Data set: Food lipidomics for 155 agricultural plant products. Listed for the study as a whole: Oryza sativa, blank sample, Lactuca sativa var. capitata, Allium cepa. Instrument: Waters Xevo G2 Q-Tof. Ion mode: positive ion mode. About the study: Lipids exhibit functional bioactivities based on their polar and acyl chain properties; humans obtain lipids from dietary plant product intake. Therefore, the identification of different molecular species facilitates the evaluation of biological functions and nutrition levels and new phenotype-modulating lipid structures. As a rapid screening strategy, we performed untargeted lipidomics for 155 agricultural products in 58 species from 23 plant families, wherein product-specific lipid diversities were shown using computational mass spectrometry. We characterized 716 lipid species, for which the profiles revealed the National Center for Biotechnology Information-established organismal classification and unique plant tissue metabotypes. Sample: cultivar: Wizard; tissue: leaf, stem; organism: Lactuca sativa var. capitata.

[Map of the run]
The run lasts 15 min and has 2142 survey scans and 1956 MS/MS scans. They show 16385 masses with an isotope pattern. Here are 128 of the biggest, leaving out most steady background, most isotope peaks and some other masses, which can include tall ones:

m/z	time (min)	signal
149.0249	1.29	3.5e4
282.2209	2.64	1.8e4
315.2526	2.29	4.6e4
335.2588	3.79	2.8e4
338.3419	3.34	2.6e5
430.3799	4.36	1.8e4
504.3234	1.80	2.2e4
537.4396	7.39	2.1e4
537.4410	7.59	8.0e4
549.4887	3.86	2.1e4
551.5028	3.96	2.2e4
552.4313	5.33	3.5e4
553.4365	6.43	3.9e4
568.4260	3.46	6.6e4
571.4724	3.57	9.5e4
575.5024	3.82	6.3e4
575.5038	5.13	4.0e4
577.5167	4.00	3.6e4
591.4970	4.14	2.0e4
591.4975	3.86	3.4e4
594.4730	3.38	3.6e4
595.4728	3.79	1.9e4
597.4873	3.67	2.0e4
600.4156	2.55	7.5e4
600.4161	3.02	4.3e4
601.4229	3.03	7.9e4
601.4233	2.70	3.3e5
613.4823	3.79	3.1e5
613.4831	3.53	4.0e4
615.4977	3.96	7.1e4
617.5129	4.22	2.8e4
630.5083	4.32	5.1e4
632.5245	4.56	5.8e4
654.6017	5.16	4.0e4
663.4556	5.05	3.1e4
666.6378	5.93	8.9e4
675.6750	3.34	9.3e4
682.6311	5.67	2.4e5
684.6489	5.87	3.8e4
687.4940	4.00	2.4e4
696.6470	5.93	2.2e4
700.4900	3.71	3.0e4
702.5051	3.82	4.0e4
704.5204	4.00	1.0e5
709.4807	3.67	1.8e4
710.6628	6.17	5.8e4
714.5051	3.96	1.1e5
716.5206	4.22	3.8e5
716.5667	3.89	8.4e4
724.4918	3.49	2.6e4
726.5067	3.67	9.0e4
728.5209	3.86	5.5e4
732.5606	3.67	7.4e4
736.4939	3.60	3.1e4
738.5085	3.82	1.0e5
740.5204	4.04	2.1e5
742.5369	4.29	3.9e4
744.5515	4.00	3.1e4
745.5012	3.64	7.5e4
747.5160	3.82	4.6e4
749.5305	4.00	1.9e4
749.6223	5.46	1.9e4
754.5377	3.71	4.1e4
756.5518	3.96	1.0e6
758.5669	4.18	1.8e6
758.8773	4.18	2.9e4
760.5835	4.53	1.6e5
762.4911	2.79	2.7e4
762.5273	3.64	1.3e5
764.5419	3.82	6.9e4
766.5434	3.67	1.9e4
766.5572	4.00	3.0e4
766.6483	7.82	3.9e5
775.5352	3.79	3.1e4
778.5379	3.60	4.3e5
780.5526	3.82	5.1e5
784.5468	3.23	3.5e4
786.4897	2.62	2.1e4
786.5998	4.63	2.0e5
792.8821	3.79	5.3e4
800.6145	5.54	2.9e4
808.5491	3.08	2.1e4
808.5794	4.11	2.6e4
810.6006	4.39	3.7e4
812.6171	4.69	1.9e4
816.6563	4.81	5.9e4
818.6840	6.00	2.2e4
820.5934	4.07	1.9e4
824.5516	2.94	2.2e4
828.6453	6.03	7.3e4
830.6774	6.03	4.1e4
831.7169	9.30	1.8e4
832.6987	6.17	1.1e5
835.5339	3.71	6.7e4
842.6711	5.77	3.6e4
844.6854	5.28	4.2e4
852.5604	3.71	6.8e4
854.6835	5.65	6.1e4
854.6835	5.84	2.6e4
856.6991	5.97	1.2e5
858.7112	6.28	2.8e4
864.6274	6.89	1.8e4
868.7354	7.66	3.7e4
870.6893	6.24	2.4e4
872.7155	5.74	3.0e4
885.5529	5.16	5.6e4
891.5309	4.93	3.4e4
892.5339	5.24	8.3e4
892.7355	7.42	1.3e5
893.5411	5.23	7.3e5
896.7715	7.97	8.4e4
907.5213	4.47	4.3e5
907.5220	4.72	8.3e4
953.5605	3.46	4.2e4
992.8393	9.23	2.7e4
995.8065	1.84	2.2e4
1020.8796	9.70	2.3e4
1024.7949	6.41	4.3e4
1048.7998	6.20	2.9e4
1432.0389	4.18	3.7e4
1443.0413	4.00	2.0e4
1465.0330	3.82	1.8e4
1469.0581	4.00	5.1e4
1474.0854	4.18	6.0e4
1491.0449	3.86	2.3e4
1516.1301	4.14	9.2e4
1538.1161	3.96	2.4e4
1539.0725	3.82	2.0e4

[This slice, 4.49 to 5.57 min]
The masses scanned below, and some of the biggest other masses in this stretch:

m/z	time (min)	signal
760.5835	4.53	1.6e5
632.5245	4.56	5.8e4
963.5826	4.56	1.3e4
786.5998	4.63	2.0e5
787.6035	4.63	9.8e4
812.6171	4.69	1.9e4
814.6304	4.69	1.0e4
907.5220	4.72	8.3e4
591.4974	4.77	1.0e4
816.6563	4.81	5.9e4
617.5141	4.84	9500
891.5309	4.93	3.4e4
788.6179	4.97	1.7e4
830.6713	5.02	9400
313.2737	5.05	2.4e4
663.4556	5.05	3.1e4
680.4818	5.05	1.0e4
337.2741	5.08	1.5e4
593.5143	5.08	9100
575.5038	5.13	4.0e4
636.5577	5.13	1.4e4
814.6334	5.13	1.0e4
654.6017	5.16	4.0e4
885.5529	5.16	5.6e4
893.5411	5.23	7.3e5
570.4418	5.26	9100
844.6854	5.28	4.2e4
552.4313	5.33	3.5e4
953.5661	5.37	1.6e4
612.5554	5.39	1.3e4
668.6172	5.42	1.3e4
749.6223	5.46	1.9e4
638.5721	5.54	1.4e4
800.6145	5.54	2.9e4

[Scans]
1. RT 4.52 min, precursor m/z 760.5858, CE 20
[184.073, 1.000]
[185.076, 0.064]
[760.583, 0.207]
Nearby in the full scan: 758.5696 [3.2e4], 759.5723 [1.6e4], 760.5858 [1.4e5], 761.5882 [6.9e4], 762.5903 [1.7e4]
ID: Likely formula C42H82NO8P ([M+H]+, ion C42H83NO8P+). Estimated probability 0.88. Likely class: Glycerophospholipids.
Peak assignments:
- 760.583 = precursor
- 184.073 = C5H15NO4P+

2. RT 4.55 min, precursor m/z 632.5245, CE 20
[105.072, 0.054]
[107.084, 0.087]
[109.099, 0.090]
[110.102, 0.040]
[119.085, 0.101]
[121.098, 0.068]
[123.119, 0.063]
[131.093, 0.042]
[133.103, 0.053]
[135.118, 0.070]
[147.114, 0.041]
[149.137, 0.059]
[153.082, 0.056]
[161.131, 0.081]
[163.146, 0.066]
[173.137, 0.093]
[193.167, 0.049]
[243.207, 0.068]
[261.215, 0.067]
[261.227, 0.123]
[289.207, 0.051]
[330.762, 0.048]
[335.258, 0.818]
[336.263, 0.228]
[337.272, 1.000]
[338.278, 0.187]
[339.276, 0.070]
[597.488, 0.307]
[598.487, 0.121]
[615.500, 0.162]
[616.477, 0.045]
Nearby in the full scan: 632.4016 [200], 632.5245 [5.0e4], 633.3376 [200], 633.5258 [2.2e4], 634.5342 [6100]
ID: Fragments are those of a diacylglycerol. Mass fits DG 18:2_18:3, C39H66O5, as [M+NH4]+.
Peak assignments:
- 615.500 = C39H67O5+ loss of NH3
- 598.487 = C38H64NO4+
- 597.488 = C39H65O4+ loss of H2O + NH3
- 337.272 = C21H37O3+
- 335.258 = C21H35O3+
- 161.131 = C12H17+
- 135.118 = C10H15+
- 119.085 = C9H11+
- 107.084 = C8H11+

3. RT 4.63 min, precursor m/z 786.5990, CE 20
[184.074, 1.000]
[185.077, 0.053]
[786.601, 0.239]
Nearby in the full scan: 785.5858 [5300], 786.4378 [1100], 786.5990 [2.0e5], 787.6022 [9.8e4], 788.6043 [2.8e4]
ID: Ion formula C44H85NO8P+; adduct and structure open. Estimated probability 1.00. Likely class: Glycerophospholipids.

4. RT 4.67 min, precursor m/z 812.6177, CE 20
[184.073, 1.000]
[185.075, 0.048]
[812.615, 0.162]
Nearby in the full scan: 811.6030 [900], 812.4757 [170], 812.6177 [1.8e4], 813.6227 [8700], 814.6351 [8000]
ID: Fragments are those of a phosphatidylcholine. Mass fits PC 38:3, C46H86NO8P, as [M+H]+. Sum composition; the individual chains are not resolved.
Peak assignments:
- 812.615 = precursor
- 184.073 = C5H15NO4P+

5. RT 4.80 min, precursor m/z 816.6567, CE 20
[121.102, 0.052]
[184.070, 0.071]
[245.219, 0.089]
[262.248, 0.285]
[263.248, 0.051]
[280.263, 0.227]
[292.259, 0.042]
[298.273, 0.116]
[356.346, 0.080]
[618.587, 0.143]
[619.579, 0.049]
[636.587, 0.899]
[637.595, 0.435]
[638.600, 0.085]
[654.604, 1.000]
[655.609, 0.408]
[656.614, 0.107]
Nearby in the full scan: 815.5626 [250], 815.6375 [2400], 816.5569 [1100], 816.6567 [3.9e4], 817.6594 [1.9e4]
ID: Tentatively the lipid HexCer 40:1;O4 (C46H89NO10, [M+H]+). Estimated probability 0.66.
Peak assignments:
- 654.604 = C40H80NO5+
- 637.595 = C44H77O2+
- 636.587 = C40H78NO4+
- 619.579 = C44H75O+
- 618.587 = C40H76NO3+
- 298.273 = C18H36NO2+
- 280.263 = C18H34NO+

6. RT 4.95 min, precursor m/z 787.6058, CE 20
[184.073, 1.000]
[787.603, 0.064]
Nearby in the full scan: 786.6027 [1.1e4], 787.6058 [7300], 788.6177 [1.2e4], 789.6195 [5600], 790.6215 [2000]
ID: Ion formula C44H85NO8P+; adduct and structure open. Estimated probability 0.93. Likely class: Glycerophospholipids. The selected precursor is its M+1 isotope peak.

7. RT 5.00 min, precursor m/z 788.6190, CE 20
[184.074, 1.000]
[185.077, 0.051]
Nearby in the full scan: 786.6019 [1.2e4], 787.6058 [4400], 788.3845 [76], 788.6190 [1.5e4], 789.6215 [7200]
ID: [M+H]+ of PC 36:1, C44H86NO8P (rule-based lipid annotation).

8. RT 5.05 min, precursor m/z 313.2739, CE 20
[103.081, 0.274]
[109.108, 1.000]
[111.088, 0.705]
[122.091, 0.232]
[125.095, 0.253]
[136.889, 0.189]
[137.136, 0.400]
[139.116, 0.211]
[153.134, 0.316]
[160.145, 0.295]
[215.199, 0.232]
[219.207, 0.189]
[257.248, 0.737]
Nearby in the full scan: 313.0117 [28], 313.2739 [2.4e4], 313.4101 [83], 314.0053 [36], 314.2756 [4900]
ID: Ion formula C19H37O3+; adduct and structure open. This scan alone may not settle the call. Much of the strong signal is not assigned to this ion.

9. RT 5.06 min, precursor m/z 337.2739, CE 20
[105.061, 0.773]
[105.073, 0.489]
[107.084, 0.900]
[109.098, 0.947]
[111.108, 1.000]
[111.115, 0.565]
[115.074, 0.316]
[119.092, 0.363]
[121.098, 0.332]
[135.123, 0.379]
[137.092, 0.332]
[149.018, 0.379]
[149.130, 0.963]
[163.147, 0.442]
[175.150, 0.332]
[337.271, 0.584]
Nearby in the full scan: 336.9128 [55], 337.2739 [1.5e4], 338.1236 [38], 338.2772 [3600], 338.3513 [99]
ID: Ion formula C21H37O3+; adduct and structure open. Possibly formed in the source. Much of the strong signal is not assigned to this ion.

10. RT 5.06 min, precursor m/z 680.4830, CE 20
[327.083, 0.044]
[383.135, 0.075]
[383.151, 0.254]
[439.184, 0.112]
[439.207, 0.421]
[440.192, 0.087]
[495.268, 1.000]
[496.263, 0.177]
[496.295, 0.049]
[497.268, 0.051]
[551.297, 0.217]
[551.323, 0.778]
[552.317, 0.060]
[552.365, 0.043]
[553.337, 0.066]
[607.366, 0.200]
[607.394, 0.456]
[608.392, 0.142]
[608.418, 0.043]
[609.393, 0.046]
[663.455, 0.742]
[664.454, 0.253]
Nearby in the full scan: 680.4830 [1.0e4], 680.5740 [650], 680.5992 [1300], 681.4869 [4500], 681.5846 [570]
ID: Ion formula C42H67NO4P+; adduct and structure open. This ion alone may not settle the call. Estimated probability 0.95.
Peak assignments:
- 664.454 = C41H63NO4P+ loss of CH4
- 663.455 = C42H64O4P+ loss of NH3
- 608.418 = C38H59NO3P+ loss of C4H8O
- 608.392 = C37H55NO4P+ loss of C5H12
- 607.394 = C38H56O4P+ loss of C4H11N
- 552.365 = C34H51NO3P+
- 551.323 = C34H48O4P+
- 496.295 = C30H43NO3P+
- 496.263 = C29H39NO4P+
- 495.268 = C30H40O4P+
- 439.207 = C26H32O4P+

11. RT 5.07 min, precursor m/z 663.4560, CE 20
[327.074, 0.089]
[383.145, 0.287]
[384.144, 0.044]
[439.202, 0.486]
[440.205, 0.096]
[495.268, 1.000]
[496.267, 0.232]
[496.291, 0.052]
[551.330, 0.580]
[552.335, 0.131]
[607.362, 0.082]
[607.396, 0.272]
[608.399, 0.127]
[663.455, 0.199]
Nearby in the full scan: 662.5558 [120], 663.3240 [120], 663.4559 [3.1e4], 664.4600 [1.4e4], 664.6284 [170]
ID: C42H63O4P, seen as [M+H]+. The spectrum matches Tris(2,4-di-tert-butylphenyl)phosphate, CC(C)(C)c1ccc(OP(=O)(Oc2ccc(C(C)(C)C)cc2C(C)(C)C)Oc2ccc(C(C)(C)C)cc2C(C)(C)C)c(C(C)(C)C)c1 (MSI level 2). Isomers are not excluded. (Organic acids and derivatives > Organic phosphoric acids and derivatives).
Peak assignments:
- 663.455 = precursor
- 607.396 = C38H56O4P+ loss of C4H8
- 551.330 = C34H48O4P+
- 495.268 = C30H40O4P+
- 439.202 = C26H32O4P+
- 327.074 = C18H16O4P+

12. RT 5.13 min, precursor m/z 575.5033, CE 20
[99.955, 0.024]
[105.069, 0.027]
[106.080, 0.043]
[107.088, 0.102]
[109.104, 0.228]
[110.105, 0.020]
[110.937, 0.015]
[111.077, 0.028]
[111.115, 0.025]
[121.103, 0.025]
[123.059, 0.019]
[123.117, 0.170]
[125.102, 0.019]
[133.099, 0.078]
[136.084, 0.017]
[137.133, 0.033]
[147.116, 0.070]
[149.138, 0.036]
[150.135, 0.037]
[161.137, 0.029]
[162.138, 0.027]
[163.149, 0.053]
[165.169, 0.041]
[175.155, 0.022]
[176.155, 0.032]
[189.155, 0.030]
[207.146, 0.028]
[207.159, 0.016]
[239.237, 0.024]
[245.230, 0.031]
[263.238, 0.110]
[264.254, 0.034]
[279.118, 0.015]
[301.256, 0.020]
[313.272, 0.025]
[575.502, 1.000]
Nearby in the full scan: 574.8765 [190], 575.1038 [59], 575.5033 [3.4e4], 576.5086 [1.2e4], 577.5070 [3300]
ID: Best ion formula, uncertain: C37H67O4+. This scan alone may not settle the call.

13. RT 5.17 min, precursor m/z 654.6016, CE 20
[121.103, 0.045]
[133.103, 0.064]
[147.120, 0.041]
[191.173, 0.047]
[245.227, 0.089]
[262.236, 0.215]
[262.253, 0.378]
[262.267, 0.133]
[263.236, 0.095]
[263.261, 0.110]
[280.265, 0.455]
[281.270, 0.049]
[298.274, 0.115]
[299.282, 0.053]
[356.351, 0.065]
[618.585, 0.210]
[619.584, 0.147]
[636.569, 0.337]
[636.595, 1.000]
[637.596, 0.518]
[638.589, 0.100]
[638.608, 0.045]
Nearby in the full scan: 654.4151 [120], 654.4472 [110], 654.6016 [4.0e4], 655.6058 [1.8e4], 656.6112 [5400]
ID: Likely formula C40H79NO5 ([M+H]+, ion C40H80NO5+). Estimated probability 0.95. Likely class: Sphingolipids.
Peak assignments:
- 636.595 = C40H78NO4+ loss of H2O
- 618.585 = C40H76NO3+ loss of 2 H2O
- 356.351 = C22H46NO2+
- 298.274 = C18H36NO2+
- 280.265 = C18H34NO+
- 263.236 = C18H31O+
- 262.253 = C18H32N+
- 262.236 = C14H32NO3+
- 245.227 = C18H29+
- 133.103 = C10H13+

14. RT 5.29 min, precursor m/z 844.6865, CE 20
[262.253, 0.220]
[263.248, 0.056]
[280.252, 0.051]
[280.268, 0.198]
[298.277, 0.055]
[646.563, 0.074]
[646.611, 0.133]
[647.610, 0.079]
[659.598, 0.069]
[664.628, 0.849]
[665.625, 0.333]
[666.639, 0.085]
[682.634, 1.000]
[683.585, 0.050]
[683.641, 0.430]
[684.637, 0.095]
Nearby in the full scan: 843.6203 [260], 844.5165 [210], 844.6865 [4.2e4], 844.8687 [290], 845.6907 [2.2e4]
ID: Likely formula C48H93NO10 ([M+H]+, ion C48H94NO10+). Estimated probability 0.96. Likely class: Sphingolipids.
Peak assignments:
- 684.637 = C45H82NO3+
- 683.585 = C41H79O7+
- 682.634 = C42H84NO5+
- 666.639 = C42H84NO4+
- 665.625 = C46H81O2+
- 664.628 = C42H82NO4+
- 647.610 = C46H79O+
- 646.611 = C42H80NO3+
- 646.563 = C37H76NO7+
- 298.277 = C18H36NO2+
- 262.253 = C18H32N+

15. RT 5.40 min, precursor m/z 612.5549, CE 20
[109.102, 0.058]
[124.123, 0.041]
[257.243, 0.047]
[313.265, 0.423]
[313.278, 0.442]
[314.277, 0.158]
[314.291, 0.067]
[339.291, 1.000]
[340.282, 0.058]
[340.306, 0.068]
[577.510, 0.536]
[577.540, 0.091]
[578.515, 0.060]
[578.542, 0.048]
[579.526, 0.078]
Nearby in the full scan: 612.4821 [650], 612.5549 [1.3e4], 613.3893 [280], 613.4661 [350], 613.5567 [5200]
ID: Ion formula C37H74NO5+; adduct and structure open. Estimated probability 1.00. Likely class: Glycerolipids.
Peak assignments:
- 340.282 = C20H38NO3+
- 339.291 = C21H39O3+
- 109.102 = C8H13+

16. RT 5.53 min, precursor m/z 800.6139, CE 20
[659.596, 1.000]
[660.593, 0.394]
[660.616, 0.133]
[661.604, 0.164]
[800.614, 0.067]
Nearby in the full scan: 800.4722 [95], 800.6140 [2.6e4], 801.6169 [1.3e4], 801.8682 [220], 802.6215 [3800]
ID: Fragments are those of a phosphatidylethanolamine. Mass fits PE 40:2, C45H86NO8P, as [M+H]+.
Peak assignments:
- 800.614 = precursor
- 660.593 = C42H78NO4+
- 659.596 = C43H79O4+

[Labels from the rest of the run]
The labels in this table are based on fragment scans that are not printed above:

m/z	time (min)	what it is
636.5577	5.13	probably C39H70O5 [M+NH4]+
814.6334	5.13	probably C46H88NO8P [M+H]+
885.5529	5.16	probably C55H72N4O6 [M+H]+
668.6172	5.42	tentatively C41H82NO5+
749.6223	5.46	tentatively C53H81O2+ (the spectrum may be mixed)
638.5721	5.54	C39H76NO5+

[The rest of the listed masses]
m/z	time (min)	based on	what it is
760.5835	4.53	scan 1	probably C42H82NO8P [M+H]+
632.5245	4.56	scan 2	DG 18:2_18:3, C39H66O5 [M+NH4]+
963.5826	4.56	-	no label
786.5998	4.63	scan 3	C44H85NO8P+
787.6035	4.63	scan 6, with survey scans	probably an isotope peak of 786.5998
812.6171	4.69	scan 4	PC 38:3, C46H86NO8P [M+H]+
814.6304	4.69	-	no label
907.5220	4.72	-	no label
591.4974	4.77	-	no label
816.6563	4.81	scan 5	tentatively HexCer 40:1;O4, C46H89NO10 [M+H]+
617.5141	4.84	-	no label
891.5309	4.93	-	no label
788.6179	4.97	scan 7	PC 36:1, C44H86NO8P [M+H]+
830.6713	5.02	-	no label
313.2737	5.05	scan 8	probably C19H37O3+ (the spectrum may be mixed)
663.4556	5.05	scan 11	putatively Tris(2,4-di-tert-butylphenyl)phosphate, C42H63O4P [M+H]+, usually a lab contaminant
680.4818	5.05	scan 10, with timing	probably [M+NH4]+ of the molecule that gives 663.4556 (putatively Tris(2,4-di-tert-butylphenyl)phosphate), usually a lab contaminant
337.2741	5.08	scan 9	probably C21H37O3+ (the spectrum may be mixed)
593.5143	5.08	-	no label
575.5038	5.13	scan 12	tentatively C37H67O4+
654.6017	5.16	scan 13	probably C40H79NO5 [M+H]+
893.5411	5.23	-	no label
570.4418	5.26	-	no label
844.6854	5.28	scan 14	probably C48H93NO10 [M+H]+
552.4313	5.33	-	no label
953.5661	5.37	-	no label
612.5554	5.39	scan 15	C37H74NO5+
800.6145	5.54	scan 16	PE 40:2, C45H86NO8P [M+H]+

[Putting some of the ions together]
- At 5.05 min, 2 masses probably come from one molecule, putatively Tris(2,4-di-tert-butylphenyl)phosphate (C42H63O4P), usually a lab contaminant: 663.4556 [M+H]+ and 680.4818 [M+NH4]+.